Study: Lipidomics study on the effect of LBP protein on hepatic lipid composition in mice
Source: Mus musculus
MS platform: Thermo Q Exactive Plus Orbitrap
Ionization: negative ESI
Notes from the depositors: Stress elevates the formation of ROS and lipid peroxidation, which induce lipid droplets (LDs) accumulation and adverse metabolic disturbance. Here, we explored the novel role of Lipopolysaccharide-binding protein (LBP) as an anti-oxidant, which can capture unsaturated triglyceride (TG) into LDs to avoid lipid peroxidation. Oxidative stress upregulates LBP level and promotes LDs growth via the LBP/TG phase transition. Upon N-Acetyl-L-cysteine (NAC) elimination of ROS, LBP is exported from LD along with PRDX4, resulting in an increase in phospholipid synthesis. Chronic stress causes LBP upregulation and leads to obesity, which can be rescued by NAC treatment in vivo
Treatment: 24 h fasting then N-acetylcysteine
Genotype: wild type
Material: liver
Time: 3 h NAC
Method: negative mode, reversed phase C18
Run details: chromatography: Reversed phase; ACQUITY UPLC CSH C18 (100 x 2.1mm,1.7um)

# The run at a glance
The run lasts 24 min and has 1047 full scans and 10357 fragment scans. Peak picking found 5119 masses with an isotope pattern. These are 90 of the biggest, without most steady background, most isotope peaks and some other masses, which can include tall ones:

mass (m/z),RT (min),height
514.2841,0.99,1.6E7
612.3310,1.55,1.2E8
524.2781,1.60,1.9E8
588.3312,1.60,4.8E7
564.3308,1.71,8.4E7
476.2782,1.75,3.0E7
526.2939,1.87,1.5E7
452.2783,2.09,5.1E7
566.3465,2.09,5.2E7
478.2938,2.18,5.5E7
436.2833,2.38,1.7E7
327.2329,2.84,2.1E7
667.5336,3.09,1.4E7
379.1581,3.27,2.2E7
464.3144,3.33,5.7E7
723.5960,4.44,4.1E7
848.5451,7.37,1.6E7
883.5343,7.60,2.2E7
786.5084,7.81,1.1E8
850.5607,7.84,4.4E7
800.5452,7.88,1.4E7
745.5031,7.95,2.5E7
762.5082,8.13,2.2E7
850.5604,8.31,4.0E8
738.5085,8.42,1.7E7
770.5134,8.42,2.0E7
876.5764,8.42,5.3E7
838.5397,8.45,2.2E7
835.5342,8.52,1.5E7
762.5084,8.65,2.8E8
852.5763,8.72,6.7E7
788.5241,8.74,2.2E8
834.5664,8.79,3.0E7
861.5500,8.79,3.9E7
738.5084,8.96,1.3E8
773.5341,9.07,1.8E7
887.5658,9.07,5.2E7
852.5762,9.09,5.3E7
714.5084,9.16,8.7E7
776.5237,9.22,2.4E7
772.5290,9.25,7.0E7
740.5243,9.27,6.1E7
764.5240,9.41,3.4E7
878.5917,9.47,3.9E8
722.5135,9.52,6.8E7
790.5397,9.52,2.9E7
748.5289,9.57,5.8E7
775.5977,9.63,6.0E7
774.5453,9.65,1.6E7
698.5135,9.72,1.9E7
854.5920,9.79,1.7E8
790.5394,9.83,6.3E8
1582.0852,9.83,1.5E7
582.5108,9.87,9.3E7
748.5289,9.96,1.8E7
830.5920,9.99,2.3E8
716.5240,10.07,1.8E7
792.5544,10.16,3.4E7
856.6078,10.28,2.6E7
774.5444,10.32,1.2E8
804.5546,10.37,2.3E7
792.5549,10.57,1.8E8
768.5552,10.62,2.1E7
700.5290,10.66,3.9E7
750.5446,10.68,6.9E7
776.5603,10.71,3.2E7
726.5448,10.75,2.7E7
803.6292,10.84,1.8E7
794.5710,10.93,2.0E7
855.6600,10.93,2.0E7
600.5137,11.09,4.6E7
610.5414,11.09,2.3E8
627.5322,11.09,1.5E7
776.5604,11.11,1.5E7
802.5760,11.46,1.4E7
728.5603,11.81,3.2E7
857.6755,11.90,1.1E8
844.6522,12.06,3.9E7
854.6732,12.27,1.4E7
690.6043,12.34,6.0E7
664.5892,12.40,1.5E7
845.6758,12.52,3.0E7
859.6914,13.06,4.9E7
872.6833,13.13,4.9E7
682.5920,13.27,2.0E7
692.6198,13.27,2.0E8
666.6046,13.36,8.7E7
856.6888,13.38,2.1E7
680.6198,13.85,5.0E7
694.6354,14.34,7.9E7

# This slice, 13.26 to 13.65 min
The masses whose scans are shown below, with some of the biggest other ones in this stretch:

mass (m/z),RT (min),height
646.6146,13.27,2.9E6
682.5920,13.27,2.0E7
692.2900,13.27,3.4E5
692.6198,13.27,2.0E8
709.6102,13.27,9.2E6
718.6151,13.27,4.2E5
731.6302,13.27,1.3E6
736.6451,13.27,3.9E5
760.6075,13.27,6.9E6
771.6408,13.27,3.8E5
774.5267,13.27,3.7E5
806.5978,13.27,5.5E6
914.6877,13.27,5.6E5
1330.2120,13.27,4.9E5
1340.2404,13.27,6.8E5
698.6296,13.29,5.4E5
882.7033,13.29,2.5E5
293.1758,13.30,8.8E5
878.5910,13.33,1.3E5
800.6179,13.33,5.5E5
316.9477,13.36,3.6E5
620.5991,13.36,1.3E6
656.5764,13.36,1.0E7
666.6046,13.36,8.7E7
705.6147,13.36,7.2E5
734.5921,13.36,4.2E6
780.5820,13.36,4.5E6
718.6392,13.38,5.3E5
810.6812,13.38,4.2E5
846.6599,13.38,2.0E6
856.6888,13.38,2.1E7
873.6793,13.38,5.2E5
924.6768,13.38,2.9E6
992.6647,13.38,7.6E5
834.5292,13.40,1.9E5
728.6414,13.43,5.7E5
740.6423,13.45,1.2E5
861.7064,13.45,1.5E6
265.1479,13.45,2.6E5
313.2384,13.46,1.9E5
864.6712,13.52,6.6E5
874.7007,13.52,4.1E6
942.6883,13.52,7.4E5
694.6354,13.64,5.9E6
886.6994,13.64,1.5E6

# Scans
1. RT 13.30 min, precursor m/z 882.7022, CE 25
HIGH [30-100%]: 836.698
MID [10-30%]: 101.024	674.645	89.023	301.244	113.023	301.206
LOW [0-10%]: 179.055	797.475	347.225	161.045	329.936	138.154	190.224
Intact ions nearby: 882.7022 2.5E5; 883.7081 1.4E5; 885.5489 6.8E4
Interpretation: The ion is C51H96NO10-.
Fragment ions: 89.023 C3H5O3-; 101.024 C4H5O3-; 113.023 C5H5O3-; 161.045 C6H9O5-; 179.055 C6H11O6-; 674.645 C44H84NO3-; 836.698 C50H94NO8- loss of CH2O2

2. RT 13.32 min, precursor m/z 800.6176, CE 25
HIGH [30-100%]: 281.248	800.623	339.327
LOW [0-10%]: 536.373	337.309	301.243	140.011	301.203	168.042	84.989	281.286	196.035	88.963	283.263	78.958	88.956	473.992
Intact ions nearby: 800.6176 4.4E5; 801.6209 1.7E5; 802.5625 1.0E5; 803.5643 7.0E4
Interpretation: PE 18:1_22:0, C45H88NO8P, [M-H]-; phosphatidylethanolamine by its class-specific fragments. Chain lengths come from the fragments; sn-positions and double-bond positions are open.
Fragment ions: 281.248 C18H33O2-; 339.327 C22H43O2-; 800.623 C45H87NO8P- (precursor)

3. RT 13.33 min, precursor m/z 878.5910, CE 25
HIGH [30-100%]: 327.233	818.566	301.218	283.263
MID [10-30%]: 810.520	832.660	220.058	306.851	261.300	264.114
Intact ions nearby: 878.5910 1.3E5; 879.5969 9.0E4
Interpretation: Lipid: PC 18:0_22:6 (C48H84NO8P, [M+HCOO]-). Chain lengths come from the fragments; sn-positions and double-bond positions are open.
Fragment ions: 220.058 C4H15NO7P-; 264.114 C18H16O2-•; 283.263 C18H35O2-; 301.218 C20H29O2-; 327.233 C22H31O2-; 810.520 C48H75O8P-•

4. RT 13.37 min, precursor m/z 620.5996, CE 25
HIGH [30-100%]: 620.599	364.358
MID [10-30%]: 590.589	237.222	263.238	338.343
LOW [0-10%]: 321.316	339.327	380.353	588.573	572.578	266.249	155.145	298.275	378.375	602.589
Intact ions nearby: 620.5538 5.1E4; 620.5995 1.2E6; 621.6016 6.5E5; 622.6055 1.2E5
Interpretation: Level 3: C40H79NO3 | [M-H]- | Cer 40:1;O2 or isomer.
Fragment ions: 237.222 C16H29O-; 263.238 C18H31O-; 298.275 C18H36NO2-; 321.316 C22H41O-; 338.343 C22H44NO-; 339.327 C22H43O2-; 364.358 C24H46NO-; 380.353 C24H46NO2-; 572.578 C39H74NO- loss of CH4O2; 588.573 C39H74NO2- loss of CH4O; 590.589 C39H76NO2- loss of CH2O; 620.599 C40H78NO3- (precursor)

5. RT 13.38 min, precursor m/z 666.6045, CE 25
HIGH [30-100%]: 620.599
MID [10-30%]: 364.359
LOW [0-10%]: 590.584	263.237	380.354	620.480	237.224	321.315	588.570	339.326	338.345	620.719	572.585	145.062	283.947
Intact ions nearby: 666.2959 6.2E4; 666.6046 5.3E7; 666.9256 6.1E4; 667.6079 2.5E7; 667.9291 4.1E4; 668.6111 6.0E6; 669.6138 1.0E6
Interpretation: Elutes with scan 4, and the two masses fit one molecule, C40H79NO3, as [M-H]- there and [M+HCOO]- here. That would make the ion C41H80NO5-.
Fragment ions: 263.237 C18H31O-; 364.359 C24H46NO-; 620.599 C40H78NO3- loss of CH2O2

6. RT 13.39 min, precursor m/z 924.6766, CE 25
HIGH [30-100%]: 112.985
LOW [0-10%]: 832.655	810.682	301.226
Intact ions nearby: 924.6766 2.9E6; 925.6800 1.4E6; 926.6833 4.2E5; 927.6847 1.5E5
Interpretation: The ion is C50H95NNaO12-. Another ion of the same compound would help confirm this.
Fragment ions: 112.985 C2H2NaO4-

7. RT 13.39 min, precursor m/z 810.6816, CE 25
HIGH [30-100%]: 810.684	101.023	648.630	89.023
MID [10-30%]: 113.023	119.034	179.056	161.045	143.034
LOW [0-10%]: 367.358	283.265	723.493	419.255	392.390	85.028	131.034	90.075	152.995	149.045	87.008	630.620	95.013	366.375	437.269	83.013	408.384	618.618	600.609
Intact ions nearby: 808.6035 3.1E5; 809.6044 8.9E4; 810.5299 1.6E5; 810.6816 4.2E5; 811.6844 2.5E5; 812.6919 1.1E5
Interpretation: Lipid HexCer 42:1;O2 (C48H93NO8, [M-H]-); chains and positions are not fixed.
Fragment ions: 101.023 C4H5O3-; 113.023 C5H5O3-; 119.034 C4H7O4-; 143.034 C6H7O4-; 149.045 C5H9O5-; 161.045 C6H9O5-; 179.056 C6H11O6-; 283.265 C18H35O2-; 367.358 C24H47O2-; 392.390 C26H50NO-; 630.620 C42H80NO2-; 648.630 C42H82NO3-; 810.684 C48H92NO8- (precursor)

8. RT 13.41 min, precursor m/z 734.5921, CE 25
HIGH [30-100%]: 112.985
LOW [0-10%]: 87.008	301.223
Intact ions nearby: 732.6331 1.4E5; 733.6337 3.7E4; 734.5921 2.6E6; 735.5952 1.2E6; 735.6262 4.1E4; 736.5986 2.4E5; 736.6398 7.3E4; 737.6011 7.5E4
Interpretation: Appears at about the same time as scan 4, and the two masses fit one molecule, C40H79NO3, as [M-H]- there and [M+CF3COO]- here. Without that clue: The ion is C42H81NNaO7-. Another ion of the same compound would help confirm this.
Fragment ions: 112.985 C2H2NaO4-

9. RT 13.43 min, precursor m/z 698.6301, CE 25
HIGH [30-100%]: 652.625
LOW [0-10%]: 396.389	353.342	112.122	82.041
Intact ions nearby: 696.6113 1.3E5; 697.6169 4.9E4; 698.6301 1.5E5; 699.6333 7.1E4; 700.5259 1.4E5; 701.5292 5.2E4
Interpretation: The ion is C42H84NO6-.
Fragment ions: 353.342 C23H45O2-; 652.625 C41H82NO4- loss of CH2O2

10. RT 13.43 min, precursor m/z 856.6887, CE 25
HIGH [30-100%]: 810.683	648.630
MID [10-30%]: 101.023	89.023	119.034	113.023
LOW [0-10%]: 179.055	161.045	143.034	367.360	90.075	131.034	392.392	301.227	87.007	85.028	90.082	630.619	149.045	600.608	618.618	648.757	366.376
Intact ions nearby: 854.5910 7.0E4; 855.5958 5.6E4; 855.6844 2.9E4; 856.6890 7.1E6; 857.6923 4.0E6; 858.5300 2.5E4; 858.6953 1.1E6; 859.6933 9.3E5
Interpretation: Comes out with scan 7, and together they fit one molecule, C48H93NO8, as [M-H]- there and [M+HCOO]- here. The ion is then C49H94NO10-.
Fragment ions: 101.023 C4H5O3-; 113.023 C5H5O3-; 119.034 C4H7O4-; 143.034 C6H7O4-; 161.045 C6H9O5-; 179.055 C6H11O6-; 648.630 C42H82NO3-; 810.683 C48H92NO8- loss of CH2O2

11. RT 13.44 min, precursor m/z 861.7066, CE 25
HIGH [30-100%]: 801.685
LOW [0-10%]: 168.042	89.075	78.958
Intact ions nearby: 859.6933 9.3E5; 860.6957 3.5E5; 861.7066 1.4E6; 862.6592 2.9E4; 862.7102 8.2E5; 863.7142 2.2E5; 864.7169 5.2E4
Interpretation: Lipid SM 42:0;O2 (C47H97N2O6P, [M+HCOO]-); chains and positions are not fixed.
Fragment ions: 168.042 C4H11NO4P-; 801.685 C46H94N2O6P- loss of C2H4O2

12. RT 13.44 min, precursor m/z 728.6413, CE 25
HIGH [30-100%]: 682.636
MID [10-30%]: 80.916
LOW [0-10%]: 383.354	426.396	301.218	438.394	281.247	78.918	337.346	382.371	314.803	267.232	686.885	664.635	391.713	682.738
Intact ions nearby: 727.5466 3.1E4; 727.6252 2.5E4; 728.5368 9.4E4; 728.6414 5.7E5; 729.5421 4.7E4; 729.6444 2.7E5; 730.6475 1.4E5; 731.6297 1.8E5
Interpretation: The ion is C43H86NO7-.
Fragment ions: 426.396 C26H52NO3-; 682.636 C42H84NO5- loss of CH2O2

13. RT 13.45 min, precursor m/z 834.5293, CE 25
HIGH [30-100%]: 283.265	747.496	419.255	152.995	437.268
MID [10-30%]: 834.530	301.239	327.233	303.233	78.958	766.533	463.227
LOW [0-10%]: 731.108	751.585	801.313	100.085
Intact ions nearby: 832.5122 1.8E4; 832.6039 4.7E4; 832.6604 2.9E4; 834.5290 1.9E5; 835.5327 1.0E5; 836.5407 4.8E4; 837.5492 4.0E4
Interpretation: [M-H]- of PS 18:0_22:6, C46H78NO10P (rule-based lipid annotation).
Fragment ions: 152.995 C3H6O5P-; 283.265 C18H35O2-; 303.233 C20H31O2-; 327.233 C22H31O2-; 437.268 C21H42O7P-; 747.496 C43H72O8P- loss of C3H5NO2; 834.530 C46H77NO10P- (precursor)

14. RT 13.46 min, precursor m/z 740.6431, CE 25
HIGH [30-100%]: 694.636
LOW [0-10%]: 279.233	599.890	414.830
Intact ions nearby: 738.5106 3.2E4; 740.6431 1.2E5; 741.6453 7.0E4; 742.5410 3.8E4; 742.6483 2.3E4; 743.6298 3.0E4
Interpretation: Tentative composition C44H86NO7-. Likely class: Sphingolipids.
Fragment ions: 279.233 C18H31O2-; 694.636 C43H84NO5- loss of CH2O2

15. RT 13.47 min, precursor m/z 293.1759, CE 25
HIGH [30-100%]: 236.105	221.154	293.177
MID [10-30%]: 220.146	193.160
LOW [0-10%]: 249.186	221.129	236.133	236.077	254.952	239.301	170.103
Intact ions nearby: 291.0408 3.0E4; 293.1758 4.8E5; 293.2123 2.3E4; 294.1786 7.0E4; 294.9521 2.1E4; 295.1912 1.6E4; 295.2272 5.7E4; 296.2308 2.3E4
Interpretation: The ion is C17H25O4-.
Fragment ions: 193.160 C13H21O-; 220.146 C14H20O2-•; 221.154 C14H21O2- loss of C3H4O2; 236.105 C13H16O4-•; 249.186 C16H25O2- loss of CO2; 293.177 C17H25O4- (precursor)

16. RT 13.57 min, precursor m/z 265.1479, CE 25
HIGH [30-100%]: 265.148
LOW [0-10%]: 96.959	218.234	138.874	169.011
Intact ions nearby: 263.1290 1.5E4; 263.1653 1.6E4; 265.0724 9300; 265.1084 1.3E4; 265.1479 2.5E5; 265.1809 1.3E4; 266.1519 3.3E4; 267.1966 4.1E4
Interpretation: Tentatively Dodecyl sulfate, CCCCCCCCCCCCOS(=O)(=O)O or a related isomer (C12H26O4S, [M-H]-). A better scan would help confirm this.
Fragment ions: 96.959 HO4S-; 265.148 C12H25O4S- (precursor)

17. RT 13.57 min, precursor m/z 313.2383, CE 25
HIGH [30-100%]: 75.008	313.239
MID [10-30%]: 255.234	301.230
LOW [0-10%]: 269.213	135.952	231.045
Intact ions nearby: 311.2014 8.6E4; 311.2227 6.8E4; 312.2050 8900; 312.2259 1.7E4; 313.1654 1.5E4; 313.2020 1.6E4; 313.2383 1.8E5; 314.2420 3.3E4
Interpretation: C18H33O4-; most likely C18H34O4 as [M-H]-. No structure assigned.

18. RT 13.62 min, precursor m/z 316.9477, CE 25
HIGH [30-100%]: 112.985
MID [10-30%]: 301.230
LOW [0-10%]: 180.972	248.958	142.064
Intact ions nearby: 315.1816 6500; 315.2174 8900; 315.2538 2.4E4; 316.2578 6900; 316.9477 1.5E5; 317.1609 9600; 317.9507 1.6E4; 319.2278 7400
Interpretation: Likely salt cluster ion: C5HO6F6Na2-.

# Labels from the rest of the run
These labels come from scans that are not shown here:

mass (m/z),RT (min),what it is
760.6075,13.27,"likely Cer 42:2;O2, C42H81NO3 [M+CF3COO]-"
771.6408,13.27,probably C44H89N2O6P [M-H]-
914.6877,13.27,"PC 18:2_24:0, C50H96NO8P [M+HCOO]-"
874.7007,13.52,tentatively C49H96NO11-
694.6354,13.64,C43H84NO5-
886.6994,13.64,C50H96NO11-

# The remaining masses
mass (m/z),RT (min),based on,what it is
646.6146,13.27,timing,probably [M-H]- of the molecule that gives 760.6075 (likely Cer 42:2;O2)
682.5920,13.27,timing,probably [M+Cl]- of the molecule that gives 760.6075 (likely Cer 42:2;O2)
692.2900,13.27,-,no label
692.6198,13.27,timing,probably [M+HCOO]- of the molecule that gives 760.6075 (likely Cer 42:2;O2)
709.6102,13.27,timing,probably [M+NO3]- of the molecule that gives 760.6075 (likely Cer 42:2;O2)
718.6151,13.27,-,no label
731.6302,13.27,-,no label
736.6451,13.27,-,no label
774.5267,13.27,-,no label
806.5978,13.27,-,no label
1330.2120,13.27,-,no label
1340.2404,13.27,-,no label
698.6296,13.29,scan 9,C42H84NO6-
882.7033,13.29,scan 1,C51H96NO10-
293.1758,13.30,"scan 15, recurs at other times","C17H25O4- (perhaps background, or a peak's tail)"
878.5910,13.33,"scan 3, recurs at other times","PC 18:0_22:6, C48H84NO8P [M+HCOO]- (perhaps background, or a peak's tail)"
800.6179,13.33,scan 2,"PE 18:1_22:0, C45H88NO8P [M-H]-"
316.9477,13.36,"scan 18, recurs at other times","probably a salt cluster ion (perhaps background, or a peak's tail)"
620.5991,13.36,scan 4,"tentatively Cer 40:1;O2 or an isomer, C40H79NO3 [M-H]-"
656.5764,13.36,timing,probably [M+Cl]- of the molecule that gives 620.5991 (tentatively Cer 40:1;O2 or an isomer)
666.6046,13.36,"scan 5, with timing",probably [M+HCOO]- of the molecule that gives 620.5991 (tentatively Cer 40:1;O2 or an isomer)
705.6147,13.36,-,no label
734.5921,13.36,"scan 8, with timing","probably C42H81NNaO7-, though it may just be [M+CF3COO]- of the molecule that gives 620.5991 (tentatively Cer 40:1;O2 or an isomer)"
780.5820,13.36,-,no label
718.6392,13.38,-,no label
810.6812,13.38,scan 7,"HexCer 42:1;O2, C48H93NO8 [M-H]-"
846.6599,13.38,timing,probably [M+Cl]- of the molecule that gives 810.6812 (HexCer 42:1;O2)
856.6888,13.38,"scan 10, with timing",probably [M+HCOO]- of the molecule that gives 810.6812 (HexCer 42:1;O2)
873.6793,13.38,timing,probably [M+NO3]- of the molecule that gives 810.6812 (HexCer 42:1;O2)
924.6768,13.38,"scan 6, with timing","probably C50H95NNaO12-, though it may just be [M+CF3COO]- of the molecule that gives 810.6812 (HexCer 42:1;O2)"
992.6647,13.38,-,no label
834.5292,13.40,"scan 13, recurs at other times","PS 18:0_22:6, C46H78NO10P [M-H]- (perhaps background, or a peak's tail)"
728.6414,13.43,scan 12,C43H86NO7-
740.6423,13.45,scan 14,tentatively C44H86NO7-
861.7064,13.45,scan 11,"SM 42:0;O2, C47H97N2O6P [M+HCOO]-"
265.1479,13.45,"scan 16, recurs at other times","tentatively Dodecyl sulfate or an isomer, C12H26O4S [M-H]-, usually a lab contaminant (perhaps background, or a peak's tail)"
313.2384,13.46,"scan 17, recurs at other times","probably C18H34O4 [M-H]- (perhaps background, or a peak's tail)"
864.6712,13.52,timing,probably [M+Cl]- of the molecule that gives 874.7007 (tentatively C48H95NO9)
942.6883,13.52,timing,probably [M+HCOO+HCOONa]- of the molecule that gives 874.7007 (tentatively C48H95NO9)

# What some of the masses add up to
- At 13.27 min, 5 masses probably come from one molecule, likely Cer 42:2;O2 (C42H81NO3): 760.6075 [M+CF3COO]-, 646.6146 [M-H]-, 692.6198 [M+HCOO]-, 682.5920 [M+Cl]- and 709.6102 [M+NO3]-.
- At 13.36 min, 3 masses probably come from one molecule, tentatively Cer 40:1;O2 or an isomer (C40H79NO3): 620.5991 [M-H]-, 666.6046 [M+HCOO]- and 656.5764 [M+Cl]-.
- At 13.38 min, 4 masses probably come from one molecule, HexCer 42:1;O2 (C48H93NO8): 810.6812 [M-H]-, 856.6888 [M+HCOO]-, 846.6599 [M+Cl]- and 873.6793 [M+NO3]-.
- At 13.52 min, 3 masses probably come from one molecule, C48H95NO9: 874.7007 [M+HCOO]-, 864.6712 [M+Cl]- and 942.6883 [M+HCOO+HCOONa]-.